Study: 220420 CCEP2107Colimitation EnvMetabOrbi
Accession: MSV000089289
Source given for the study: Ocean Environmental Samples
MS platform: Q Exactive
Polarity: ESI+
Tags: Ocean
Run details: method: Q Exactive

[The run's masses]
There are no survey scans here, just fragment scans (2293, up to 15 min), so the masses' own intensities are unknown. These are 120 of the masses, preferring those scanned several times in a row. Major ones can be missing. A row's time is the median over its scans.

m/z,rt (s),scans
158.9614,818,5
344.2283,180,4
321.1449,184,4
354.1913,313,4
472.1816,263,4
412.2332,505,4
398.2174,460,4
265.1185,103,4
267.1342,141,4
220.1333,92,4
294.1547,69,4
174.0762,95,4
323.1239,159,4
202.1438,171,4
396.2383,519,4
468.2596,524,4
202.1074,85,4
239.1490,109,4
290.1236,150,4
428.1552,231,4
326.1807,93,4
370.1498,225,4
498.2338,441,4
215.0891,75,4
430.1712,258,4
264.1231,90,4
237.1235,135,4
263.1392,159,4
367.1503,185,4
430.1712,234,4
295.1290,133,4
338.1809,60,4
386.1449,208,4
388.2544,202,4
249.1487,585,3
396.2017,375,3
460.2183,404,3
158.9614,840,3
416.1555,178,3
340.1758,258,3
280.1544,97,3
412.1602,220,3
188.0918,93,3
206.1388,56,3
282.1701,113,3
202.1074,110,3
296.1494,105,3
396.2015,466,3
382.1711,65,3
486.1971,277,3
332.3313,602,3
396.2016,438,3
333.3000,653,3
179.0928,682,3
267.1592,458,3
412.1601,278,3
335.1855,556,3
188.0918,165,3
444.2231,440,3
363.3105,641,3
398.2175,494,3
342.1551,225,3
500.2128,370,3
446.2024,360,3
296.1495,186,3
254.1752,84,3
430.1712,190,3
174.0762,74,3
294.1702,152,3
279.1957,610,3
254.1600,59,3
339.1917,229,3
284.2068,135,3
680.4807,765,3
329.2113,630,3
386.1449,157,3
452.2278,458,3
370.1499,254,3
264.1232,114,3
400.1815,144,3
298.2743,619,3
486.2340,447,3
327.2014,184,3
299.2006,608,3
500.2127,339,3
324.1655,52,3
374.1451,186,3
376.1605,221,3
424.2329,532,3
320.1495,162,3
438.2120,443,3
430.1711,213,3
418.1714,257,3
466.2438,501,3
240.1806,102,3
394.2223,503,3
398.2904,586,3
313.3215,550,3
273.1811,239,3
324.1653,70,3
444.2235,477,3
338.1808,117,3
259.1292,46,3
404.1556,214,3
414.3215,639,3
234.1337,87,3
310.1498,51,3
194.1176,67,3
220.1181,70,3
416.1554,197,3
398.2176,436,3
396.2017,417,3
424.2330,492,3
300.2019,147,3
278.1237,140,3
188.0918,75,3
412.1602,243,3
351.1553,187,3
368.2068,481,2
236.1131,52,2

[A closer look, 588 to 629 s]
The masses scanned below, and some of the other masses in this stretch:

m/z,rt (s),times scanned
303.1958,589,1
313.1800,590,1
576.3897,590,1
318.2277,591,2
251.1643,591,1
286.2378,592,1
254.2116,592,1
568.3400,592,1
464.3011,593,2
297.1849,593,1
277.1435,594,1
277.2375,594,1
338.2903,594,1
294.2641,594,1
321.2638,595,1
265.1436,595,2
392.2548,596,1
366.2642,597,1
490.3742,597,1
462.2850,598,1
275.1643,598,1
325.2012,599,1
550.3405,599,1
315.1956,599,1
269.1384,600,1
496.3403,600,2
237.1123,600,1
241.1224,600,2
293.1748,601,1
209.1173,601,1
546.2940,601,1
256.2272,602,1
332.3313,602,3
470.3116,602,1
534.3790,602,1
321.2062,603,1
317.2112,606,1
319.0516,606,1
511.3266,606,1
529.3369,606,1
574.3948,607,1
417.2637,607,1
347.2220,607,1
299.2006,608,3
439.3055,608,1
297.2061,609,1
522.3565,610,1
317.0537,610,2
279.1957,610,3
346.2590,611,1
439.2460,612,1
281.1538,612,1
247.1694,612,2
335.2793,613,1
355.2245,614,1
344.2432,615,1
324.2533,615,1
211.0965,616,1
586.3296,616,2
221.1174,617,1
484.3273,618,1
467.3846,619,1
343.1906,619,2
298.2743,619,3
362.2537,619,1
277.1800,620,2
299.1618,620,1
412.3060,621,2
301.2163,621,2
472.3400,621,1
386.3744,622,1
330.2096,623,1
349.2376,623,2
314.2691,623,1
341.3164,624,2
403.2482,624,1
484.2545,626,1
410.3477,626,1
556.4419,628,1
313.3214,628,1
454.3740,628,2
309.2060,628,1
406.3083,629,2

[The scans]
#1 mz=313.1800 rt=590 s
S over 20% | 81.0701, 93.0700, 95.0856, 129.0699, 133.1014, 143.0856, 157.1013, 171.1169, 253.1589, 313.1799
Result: Composition C20H25O3+; not identified further. Estimated probability 1.00.
Peaks:
  313.1799: C20H25O3+ (precursor)
  253.1589: C18H21O+
  171.1169: C13H15+
  157.1013: C12H13+
  143.0856: C11H11+
  133.1014: C10H13+
  129.0699: C10H9+
  95.0856: C7H11+
  93.0700: C7H9+
  81.0701: C6H9+

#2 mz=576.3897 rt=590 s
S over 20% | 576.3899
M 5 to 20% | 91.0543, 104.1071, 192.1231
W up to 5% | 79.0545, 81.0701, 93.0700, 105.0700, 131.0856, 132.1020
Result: Composition C33H54NO7+; not identified further. Estimated probability 0.99.
Peaks:
  576.3899: C33H54NO7+ (precursor)
  192.1231: C8H18NO4+
  132.1020: C6H14NO2+
  131.0856: C10H11+
  105.0700: C8H9+
  104.1071: C5H14NO+
  93.0700: C7H9+
  91.0543: C7H7+
  81.0701: C6H9+
  79.0545: C6H7+

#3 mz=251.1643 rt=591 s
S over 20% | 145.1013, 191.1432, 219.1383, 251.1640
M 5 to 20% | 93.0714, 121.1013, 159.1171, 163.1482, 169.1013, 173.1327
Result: Likely formula C15H22O3 ([M+H]+, ion C15H23O3+). Estimated probability 0.96.
Peaks:
  251.1640: C15H23O3+ (precursor)
  219.1383: C14H19O2+
  191.1432: C13H19O+
  173.1327: C13H17+
  169.1013: C13H13+
  163.1482: C12H19+
  159.1171: C12H15+
  145.1013: C11H13+
  121.1013: C9H13+

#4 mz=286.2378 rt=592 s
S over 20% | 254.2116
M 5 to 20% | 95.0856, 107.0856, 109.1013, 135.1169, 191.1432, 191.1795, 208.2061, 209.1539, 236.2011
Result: Likely formula C16H31NO3 ([M+H]+, ion C16H32NO3+). Estimated probability 0.98.
Peaks:
  254.2116: C15H28NO2+
  236.2011: C15H26NO+
  209.1539: C13H21O2+
  208.2061: C14H26N+
  191.1795: C14H23+
  191.1432: C13H19O+
  135.1169: C10H15+
  109.1013: C8H13+
  107.0856: C8H11+
  95.0856: C7H11+

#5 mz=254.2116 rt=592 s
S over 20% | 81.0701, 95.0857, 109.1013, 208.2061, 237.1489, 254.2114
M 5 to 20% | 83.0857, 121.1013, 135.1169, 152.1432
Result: Composition C15H28NO2+; not identified further. Estimated probability 0.99.
Peaks:
  254.2114: C15H28NO2+ (precursor)
  208.2061: C14H26N+
  152.1432: C10H18N+
  135.1169: C10H15+
  121.1013: C9H13+
  109.1013: C8H13+
  95.0857: C7H11+
  83.0857: C6H11+
  81.0701: C6H9+

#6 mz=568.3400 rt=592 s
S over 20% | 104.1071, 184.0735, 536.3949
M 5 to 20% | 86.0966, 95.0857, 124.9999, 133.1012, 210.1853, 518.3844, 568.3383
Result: [M+H]+ of LPC 22:6, C30H50NO7P (rule-based lipid annotation).
Peaks:
  568.3383: C30H51NO7P+ (precursor)
  210.1853: C13H24NO+
  184.0735: C5H15NO4P+
  133.1012: C10H13+
  124.9999: C2H6O4P+
  104.1071: C5H14NO+
  95.0857: C7H11+
  86.0966: C5H12N+

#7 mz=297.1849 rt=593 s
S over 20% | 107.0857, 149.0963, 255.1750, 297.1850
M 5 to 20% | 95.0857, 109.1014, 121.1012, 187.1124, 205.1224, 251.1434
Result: Composition C20H25O2+; not identified further. Estimated probability 1.00.
Peaks:
  297.1850: C20H25O2+ (precursor)
  255.1750: C18H23O+
  251.1434: C18H19O+
  205.1224: C13H17O2+
  187.1124: C13H15O+
  149.0963: C10H13O+
  121.1012: C9H13+
  109.1014: C8H13+
  107.0857: C8H11+
  95.0857: C7H11+

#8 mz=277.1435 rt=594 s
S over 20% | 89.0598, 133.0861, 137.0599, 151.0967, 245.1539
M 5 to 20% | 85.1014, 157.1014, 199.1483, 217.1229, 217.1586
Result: Composition C16H21O4+; not identified further. Estimated probability 0.99.
Peaks:
  217.1229: C14H17O2+
  199.1483: C15H19+
  157.1014: C12H13+
  151.0967: C6H15O4+
  137.0599: C8H9O2+
  85.1014: C6H13+

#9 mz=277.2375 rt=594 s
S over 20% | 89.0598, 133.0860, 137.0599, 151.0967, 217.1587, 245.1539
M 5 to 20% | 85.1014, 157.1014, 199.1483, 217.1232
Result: [M+H]+ of C15H32O4; a weak lead is 2-[2-(2-nonoxyethoxy)ethoxy]ethanol, CCCCCCCCCOCCOCCOCCO or something close to it.

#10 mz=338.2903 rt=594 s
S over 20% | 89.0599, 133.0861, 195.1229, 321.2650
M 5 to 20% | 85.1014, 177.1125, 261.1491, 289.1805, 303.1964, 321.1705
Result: Likely formula C17H36O5 ([M+NH4]+, ion C17H40NO5+). Estimated probability 0.95. Class: Organooxygen compounds.
Structure candidates for C17H36O5 [M+NH4]+, most likely first:
  2-[2-[2-(2-nonoxyethoxy)ethoxy]ethoxy]ethanol, CCCCCCCCCOCCOCCOCCOCCO, p=0.34
  2-[2-[2-[2-(7-methyloctoxy)ethoxy]ethoxy]ethoxy]ethanol, CC(C)CCCCCCOCCOCCOCCOCCO, p=0.06
  none of these, p=0.60
Peaks:
  195.1229: C8H19O5+
  85.1014: C6H13+

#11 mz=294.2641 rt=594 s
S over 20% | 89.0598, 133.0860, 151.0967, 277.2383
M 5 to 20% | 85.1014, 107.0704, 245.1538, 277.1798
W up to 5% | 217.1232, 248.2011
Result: Elutes with scan 9, and together they fit one molecule, C15H32O4, as [M+H]+ there and [M+NH4]+ here. That would make the ion C15H36NO4+.
Structure candidates for C15H32O4 [M+NH4]+, most likely first:
  2-[2-(2-nonoxyethoxy)ethoxy]ethanol, CCCCCCCCCOCCOCCOCCO, p=0.45
  2-[2-[2-(7-methyloctoxy)ethoxy]ethoxy]ethanol, CC(C)CCCCCCOCCOCCOCCO, p=0.04
  none of these, p=0.51
Peaks:
  277.2383: C15H33O4+
  151.0967: C6H15O4+
  107.0704: C4H11O3+
  85.1014: C6H13+

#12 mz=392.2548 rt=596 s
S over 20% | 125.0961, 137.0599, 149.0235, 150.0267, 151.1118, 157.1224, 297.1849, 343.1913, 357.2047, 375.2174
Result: Best ion formula, uncertain: C21H34N3O4+. Another ion of the same compound would help confirm this. Estimated probability 0.79.
Peaks:
  297.1849: C20H25O2+
  157.1224: C9H17O2+
  151.1118: C10H15O+
  149.0235: C8H5O3+
  137.0599: C8H9O2+
  125.0961: C8H13O+

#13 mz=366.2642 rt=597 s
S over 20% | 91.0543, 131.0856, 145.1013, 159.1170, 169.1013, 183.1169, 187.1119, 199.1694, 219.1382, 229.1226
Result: Likely formula C21H32O4 ([M+NH4]+, ion C21H36NO4+). Estimated probability 0.97.
Peaks:
  219.1382: C14H19O2+
  199.1694: C12H23O2+
  187.1119: C13H15O+
  183.1169: C14H15+
  169.1013: C13H13+
  159.1170: C12H15+
  145.1013: C11H13+
  131.0856: C10H11+
  91.0543: C7H7+

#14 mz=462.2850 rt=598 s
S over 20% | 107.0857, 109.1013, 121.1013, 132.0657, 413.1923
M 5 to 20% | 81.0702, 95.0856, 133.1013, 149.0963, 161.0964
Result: Best ion formula, uncertain: C26H40NO6+. Estimated probability 0.75.
Peaks:
  161.0964: C11H13O+
  149.0963: C10H13O+
  133.1013: C10H13+
  132.0657: C5H10NO3+
  121.1013: C9H13+
  109.1013: C8H13+
  107.0857: C8H11+
  95.0856: C7H11+
  81.0702: C6H9+

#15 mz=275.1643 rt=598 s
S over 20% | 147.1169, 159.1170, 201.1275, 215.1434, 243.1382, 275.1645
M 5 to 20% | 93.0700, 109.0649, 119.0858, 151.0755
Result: Composition C17H23O3+; not identified further. Estimated probability 1.00.
Peaks:
  275.1645: C17H23O3+ (precursor)
  243.1382: C16H19O2+
  215.1434: C15H19O+
  201.1275: C14H17O+
  159.1170: C12H15+
  151.0755: C9H11O2+
  147.1169: C11H15+
  119.0858: C9H11+
  109.0649: C7H9O+
  93.0700: C7H9+

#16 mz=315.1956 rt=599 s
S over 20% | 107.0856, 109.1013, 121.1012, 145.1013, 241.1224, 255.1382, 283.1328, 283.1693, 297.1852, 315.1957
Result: Composition C20H27O3+; not identified further. Estimated probability 1.00.
Peaks:
  315.1957: C20H27O3+ (precursor)
  297.1852: C20H25O2+
  283.1693: C19H23O2+
  255.1382: C17H19O2+
  241.1224: C16H17O2+
  145.1013: C11H13+
  121.1012: C9H13+
  109.1013: C8H13+
  107.0856: C8H11+

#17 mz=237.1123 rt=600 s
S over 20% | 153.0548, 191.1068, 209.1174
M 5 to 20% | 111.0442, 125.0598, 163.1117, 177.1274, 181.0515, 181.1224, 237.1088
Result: Composition C13H17O4+; not identified further. Estimated probability 0.99.
Peaks:
  209.1174: C12H17O3+
  191.1068: C12H15O2+
  181.1224: C11H17O2+
  163.1117: C11H15O+
  153.0548: C8H9O3+
  125.0598: C7H9O2+
  111.0442: C6H7O2+

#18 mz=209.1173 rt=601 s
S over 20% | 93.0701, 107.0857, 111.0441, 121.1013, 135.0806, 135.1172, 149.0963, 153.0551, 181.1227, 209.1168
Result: Composition C12H17O3+; not identified further. Estimated probability 1.00.
Peaks:
  209.1168: C12H17O3+ (precursor)
  181.1227: C11H17O2+
  153.0551: C8H9O3+
  149.0963: C10H13O+
  135.1172: C10H15+
  135.0806: C9H11O+
  121.1013: C9H13+
  111.0441: C6H7O2+
  107.0857: C8H11+
  93.0701: C7H9+

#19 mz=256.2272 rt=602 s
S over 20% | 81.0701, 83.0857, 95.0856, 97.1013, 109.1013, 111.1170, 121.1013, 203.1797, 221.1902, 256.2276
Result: Composition C15H30NO2+; not identified further. Estimated probability 0.99.
Peaks:
  256.2276: C15H30NO2+ (precursor)
  221.1902: C15H25O+
  203.1797: C15H23+
  121.1013: C9H13+
  111.1170: C8H15+
  109.1013: C8H13+
  97.1013: C7H13+
  95.0856: C7H11+
  83.0857: C6H11+
  81.0701: C6H9+

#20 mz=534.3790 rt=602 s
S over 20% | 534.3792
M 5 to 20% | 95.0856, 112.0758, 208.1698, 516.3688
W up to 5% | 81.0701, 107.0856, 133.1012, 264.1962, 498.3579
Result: Composition C31H52NO6+; not identified further. Estimated probability 0.97.
Peaks:
  534.3792: C31H52NO6+ (precursor)
  516.3688: C31H50NO5+
  498.3579: C31H48NO4+
  264.1962: C16H26NO2+
  208.1698: C13H22NO+
  133.1012: C10H13+
  112.0758: C6H10NO+
  107.0856: C8H11+
  95.0856: C7H11+
  81.0701: C6H9+

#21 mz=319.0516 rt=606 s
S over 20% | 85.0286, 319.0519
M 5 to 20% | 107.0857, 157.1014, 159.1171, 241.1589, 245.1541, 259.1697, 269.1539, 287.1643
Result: Low-mass fragments fit 107.0857 C8H11+, 85.0286 C4H5O2+.

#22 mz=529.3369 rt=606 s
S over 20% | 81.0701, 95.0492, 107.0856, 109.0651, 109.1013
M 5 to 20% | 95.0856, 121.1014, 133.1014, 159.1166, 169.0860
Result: Composition C28H49O9+; not identified further. Another ion of the same compound would help confirm this. Estimated probability 0.94.
Peaks:
  169.0860: C9H13O3+
  159.1166: C12H15+
  133.1014: C10H13+
  121.1014: C9H13+
  109.1013: C8H13+
  109.0651: C7H9O+
  107.0856: C8H11+
  95.0856: C7H11+
  95.0492: C6H7O+
  81.0701: C6H9+

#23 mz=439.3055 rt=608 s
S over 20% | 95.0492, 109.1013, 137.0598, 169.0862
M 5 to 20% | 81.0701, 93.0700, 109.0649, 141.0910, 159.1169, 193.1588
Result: Composition C25H43O6+; not identified further. Estimated probability 0.99.
Peaks:
  193.1588: C13H21O+
  169.0862: C9H13O3+
  159.1169: C12H15+
  141.0910: C8H13O2+
  137.0598: C8H9O2+
  109.1013: C8H13+
  109.0649: C7H9O+
  95.0492: C6H7O+
  93.0700: C7H9+
  81.0701: C6H9+

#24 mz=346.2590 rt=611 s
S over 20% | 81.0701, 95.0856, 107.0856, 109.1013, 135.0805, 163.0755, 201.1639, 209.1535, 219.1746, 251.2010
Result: Likely formula C18H32O5 ([M+NH4]+, ion C18H36NO5+). Estimated probability 0.96.
Peaks:
  251.2010: C16H27O2+
  219.1746: C15H23O+
  201.1639: C15H21+
  163.0755: C10H11O2+
  135.0805: C9H11O+
  109.1013: C8H13+
  107.0856: C8H11+
  95.0856: C7H11+
  81.0701: C6H9+

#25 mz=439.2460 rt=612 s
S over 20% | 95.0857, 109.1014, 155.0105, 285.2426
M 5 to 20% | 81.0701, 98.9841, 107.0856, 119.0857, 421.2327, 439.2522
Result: Composition C25H36NaO5+; not identified further. Another ion of the same compound would help confirm this. Estimated probability 0.96.
Peaks:
  285.2426: C17H33O3+
  119.0857: C9H11+
  109.1014: C8H13+
  107.0856: C8H11+
  95.0857: C7H11+
  81.0701: C6H9+

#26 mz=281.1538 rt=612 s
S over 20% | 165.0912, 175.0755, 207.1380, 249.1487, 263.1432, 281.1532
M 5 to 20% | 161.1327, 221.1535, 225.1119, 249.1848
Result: Likely formula C19H20O2 ([M+H]+, ion C19H21O2+). Estimated probability 0.83.
Peaks:
  281.1532: C19H21O2+ (precursor)
  263.1432: C19H19O+
  175.0755: C11H11O2+
  165.0912: C10H13O2+
  161.1327: C12H17+

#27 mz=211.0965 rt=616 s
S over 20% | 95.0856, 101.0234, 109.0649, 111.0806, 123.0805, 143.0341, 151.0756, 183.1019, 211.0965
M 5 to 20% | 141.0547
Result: Composition C11H15O4+; not identified further. Estimated probability 1.00.
Peaks:
  211.0965: C11H15O4+ (precursor)
  183.1019: C10H15O3+
  151.0756: C9H11O2+
  143.0341: C6H7O4+
  141.0547: C7H9O3+
  123.0805: C8H11O+
  111.0806: C7H11O+
  109.0649: C7H9O+
  101.0234: C4H5O3+
  95.0856: C7H11+

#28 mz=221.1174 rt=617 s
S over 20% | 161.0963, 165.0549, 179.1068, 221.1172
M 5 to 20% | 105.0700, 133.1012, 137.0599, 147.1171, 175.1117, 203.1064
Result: Composition C13H17O3+; not identified further. Estimated probability 1.00.
Peaks:
  221.1172: C13H17O3+ (precursor)
  203.1064: C13H15O2+
  179.1068: C11H15O2+
  175.1117: C12H15O+
  165.0549: C9H9O3+
  161.0963: C11H13O+
  147.1171: C11H15+
  137.0599: C8H9O2+
  133.1012: C10H13+
  105.0700: C8H9+

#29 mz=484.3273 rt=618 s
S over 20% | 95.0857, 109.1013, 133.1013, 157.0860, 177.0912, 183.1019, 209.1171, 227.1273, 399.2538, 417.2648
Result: Composition C26H46NO7+; not identified further. Estimated probability 1.00.
Peaks:
  417.2648: C25H37O5+
  399.2538: C25H35O4+
  227.1273: C12H19O4+
  209.1171: C12H17O3+
  183.1019: C10H15O3+
  177.0912: C11H13O2+
  157.0860: C8H13O3+
  133.1013: C10H13+
  109.1013: C8H13+
  95.0857: C7H11+

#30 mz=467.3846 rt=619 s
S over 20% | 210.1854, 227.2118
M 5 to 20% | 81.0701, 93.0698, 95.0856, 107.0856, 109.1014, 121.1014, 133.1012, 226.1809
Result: Composition C27H51N2O4+; not identified further. Estimated probability 0.98.
Peaks:
  227.2118: C13H27N2O+
  226.1809: C13H24NO2+
  210.1854: C13H24NO+
  133.1012: C10H13+
  121.1014: C9H13+
  109.1014: C8H13+
  107.0856: C8H11+
  95.0856: C7H11+
  93.0698: C7H9+
  81.0701: C6H9+

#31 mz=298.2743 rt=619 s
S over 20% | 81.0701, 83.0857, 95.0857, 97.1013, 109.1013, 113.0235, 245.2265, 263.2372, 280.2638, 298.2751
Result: Composition C18H36NO2+; not identified further. Estimated probability 1.00.
Peaks:
  298.2751: C18H36NO2+ (precursor)
  280.2638: C18H34NO+
  263.2372: C18H31O+
  245.2265: C18H29+
  109.1013: C8H13+
  97.1013: C7H13+
  95.0857: C7H11+
  83.0857: C6H11+
  81.0701: C6H9+

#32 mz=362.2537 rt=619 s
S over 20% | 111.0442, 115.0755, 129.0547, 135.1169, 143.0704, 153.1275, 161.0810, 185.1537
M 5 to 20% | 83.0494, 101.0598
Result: Likely formula C18H32O6 ([M+NH4]+, ion C18H36NO6+). Estimated probability 1.00.
Peaks:
  185.1537: C11H21O2+
  161.0810: C7H13O4+
  153.1275: C10H17O+
  143.0704: C7H11O3+
  135.1169: C10H15+
  129.0547: C6H9O3+
  115.0755: C6H11O2+
  111.0442: C6H7O2+
  101.0598: C5H9O2+
  83.0494: C5H7O+

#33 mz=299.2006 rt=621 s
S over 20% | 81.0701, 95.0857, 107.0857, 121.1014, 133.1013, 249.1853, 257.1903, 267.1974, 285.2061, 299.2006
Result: Composition C20H27O2+; not identified further. Estimated probability 1.00.
Peaks:
  299.2006: C20H27O2+ (precursor)
  257.1903: C18H25O+
  249.1853: C16H25O2+
  133.1013: C10H13+
  121.1014: C9H13+
  107.0857: C8H11+
  95.0857: C7H11+
  81.0701: C6H9+

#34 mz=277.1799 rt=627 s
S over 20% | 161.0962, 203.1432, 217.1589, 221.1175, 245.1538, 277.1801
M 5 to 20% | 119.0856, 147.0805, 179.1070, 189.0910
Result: Composition C17H25O3+; not identified further. Estimated probability 1.00.
Peaks:
  277.1801: C17H25O3+ (precursor)
  245.1538: C16H21O2+
  221.1175: C13H17O3+
  217.1589: C15H21O+
  203.1432: C14H19O+
  189.0910: C12H13O2+
  179.1070: C11H15O2+
  161.0962: C11H13O+
  147.0805: C10H11O+
  119.0856: C9H11+

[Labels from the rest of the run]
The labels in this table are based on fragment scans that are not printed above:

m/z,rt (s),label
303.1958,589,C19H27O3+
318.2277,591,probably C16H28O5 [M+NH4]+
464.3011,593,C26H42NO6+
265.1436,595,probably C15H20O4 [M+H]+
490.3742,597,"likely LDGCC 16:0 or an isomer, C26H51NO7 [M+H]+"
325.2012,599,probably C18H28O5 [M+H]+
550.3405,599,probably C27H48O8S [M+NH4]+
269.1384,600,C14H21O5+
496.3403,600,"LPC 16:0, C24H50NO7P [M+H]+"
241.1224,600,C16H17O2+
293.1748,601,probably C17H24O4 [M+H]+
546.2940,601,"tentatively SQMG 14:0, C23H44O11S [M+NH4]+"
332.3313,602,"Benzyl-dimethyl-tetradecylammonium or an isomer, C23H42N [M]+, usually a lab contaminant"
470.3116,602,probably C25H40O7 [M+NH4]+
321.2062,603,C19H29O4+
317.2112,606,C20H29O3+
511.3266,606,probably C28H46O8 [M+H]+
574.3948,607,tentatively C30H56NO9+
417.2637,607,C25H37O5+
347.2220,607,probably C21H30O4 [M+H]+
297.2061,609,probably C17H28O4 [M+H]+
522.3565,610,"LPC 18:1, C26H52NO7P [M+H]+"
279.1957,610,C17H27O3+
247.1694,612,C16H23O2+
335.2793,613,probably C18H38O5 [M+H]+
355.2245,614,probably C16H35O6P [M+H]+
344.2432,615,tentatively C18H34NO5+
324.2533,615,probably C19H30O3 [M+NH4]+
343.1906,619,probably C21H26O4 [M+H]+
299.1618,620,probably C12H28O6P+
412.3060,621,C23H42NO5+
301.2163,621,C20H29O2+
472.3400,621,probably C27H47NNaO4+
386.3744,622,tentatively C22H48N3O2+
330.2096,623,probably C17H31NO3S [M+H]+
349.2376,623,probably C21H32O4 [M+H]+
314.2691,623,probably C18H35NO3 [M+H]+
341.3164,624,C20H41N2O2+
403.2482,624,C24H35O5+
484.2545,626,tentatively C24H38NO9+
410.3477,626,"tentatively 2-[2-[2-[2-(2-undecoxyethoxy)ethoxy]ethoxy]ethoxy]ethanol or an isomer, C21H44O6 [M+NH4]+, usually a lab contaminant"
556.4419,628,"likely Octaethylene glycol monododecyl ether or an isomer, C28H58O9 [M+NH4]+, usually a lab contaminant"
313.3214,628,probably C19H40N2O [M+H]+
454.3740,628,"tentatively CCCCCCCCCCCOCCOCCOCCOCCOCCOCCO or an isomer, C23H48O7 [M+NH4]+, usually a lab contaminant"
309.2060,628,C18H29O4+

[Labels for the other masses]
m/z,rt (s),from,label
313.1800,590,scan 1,C20H25O3+
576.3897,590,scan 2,C33H54NO7+
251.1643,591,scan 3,probably C15H22O3 [M+H]+
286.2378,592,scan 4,probably C16H31NO3 [M+H]+
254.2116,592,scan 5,C15H28NO2+
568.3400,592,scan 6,"LPC 22:6, C30H50NO7P [M+H]+"
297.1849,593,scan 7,C20H25O2+
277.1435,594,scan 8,C16H21O4+
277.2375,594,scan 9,"tentatively 2-[2-(2-nonoxyethoxy)ethoxy]ethanol or an isomer, C15H32O4 [M+H]+, usually a lab contaminant"
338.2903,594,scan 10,probably C17H36O5 [M+NH4]+
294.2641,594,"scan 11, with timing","probably [M+NH4]+ of the molecule that gives 277.2375 (tentatively 2-[2-(2-nonoxyethoxy)ethoxy]ethanol or an isomer), usually a lab contaminant"
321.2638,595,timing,probably [M+H]+ of the molecule that gives 338.2903 (C17H36O5)
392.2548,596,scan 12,tentatively C21H34N3O4+
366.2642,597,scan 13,probably C21H32O4 [M+NH4]+
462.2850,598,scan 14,tentatively C26H40NO6+
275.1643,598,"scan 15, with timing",probably [M+H-H2O]+ of the molecule that gives 293.1748 (C17H24O4)
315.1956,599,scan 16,C20H27O3+
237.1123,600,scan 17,C13H17O4+
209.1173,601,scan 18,C12H17O3+
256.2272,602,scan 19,C15H30NO2+
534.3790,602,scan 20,C31H52NO6+
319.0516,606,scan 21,no label
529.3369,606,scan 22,probably C28H49O9+
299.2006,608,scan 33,C20H27O2+
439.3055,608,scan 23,C25H43O6+
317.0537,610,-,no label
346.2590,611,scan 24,probably C18H32O5 [M+NH4]+
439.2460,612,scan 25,probably C25H36NaO5+
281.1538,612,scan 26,probably C19H20O2 [M+H]+
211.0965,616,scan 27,C11H15O4+
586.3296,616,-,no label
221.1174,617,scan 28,C13H17O3+
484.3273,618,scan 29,C26H46NO7+
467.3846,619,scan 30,C27H51N2O4+
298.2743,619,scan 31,C18H36NO2+
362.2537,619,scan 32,probably C18H32O6 [M+NH4]+
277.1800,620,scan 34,C17H25O3+
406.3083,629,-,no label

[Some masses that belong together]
- At 594 s, 2 masses probably come from one molecule, tentatively 2-[2-(2-nonoxyethoxy)ethoxy]ethanol or an isomer (C15H32O4), usually a lab contaminant: 277.2375 [M+H]+ and 294.2641 [M+NH4]+.
- At 594 s, 2 masses probably come from one molecule, C17H36O5: 338.2903 [M+NH4]+ and 321.2638 [M+H]+.
- At 601 s, 2 masses probably come from one molecule, C17H24O4: 293.1748 [M+H]+ and 275.1643 [M+H-H2O]+.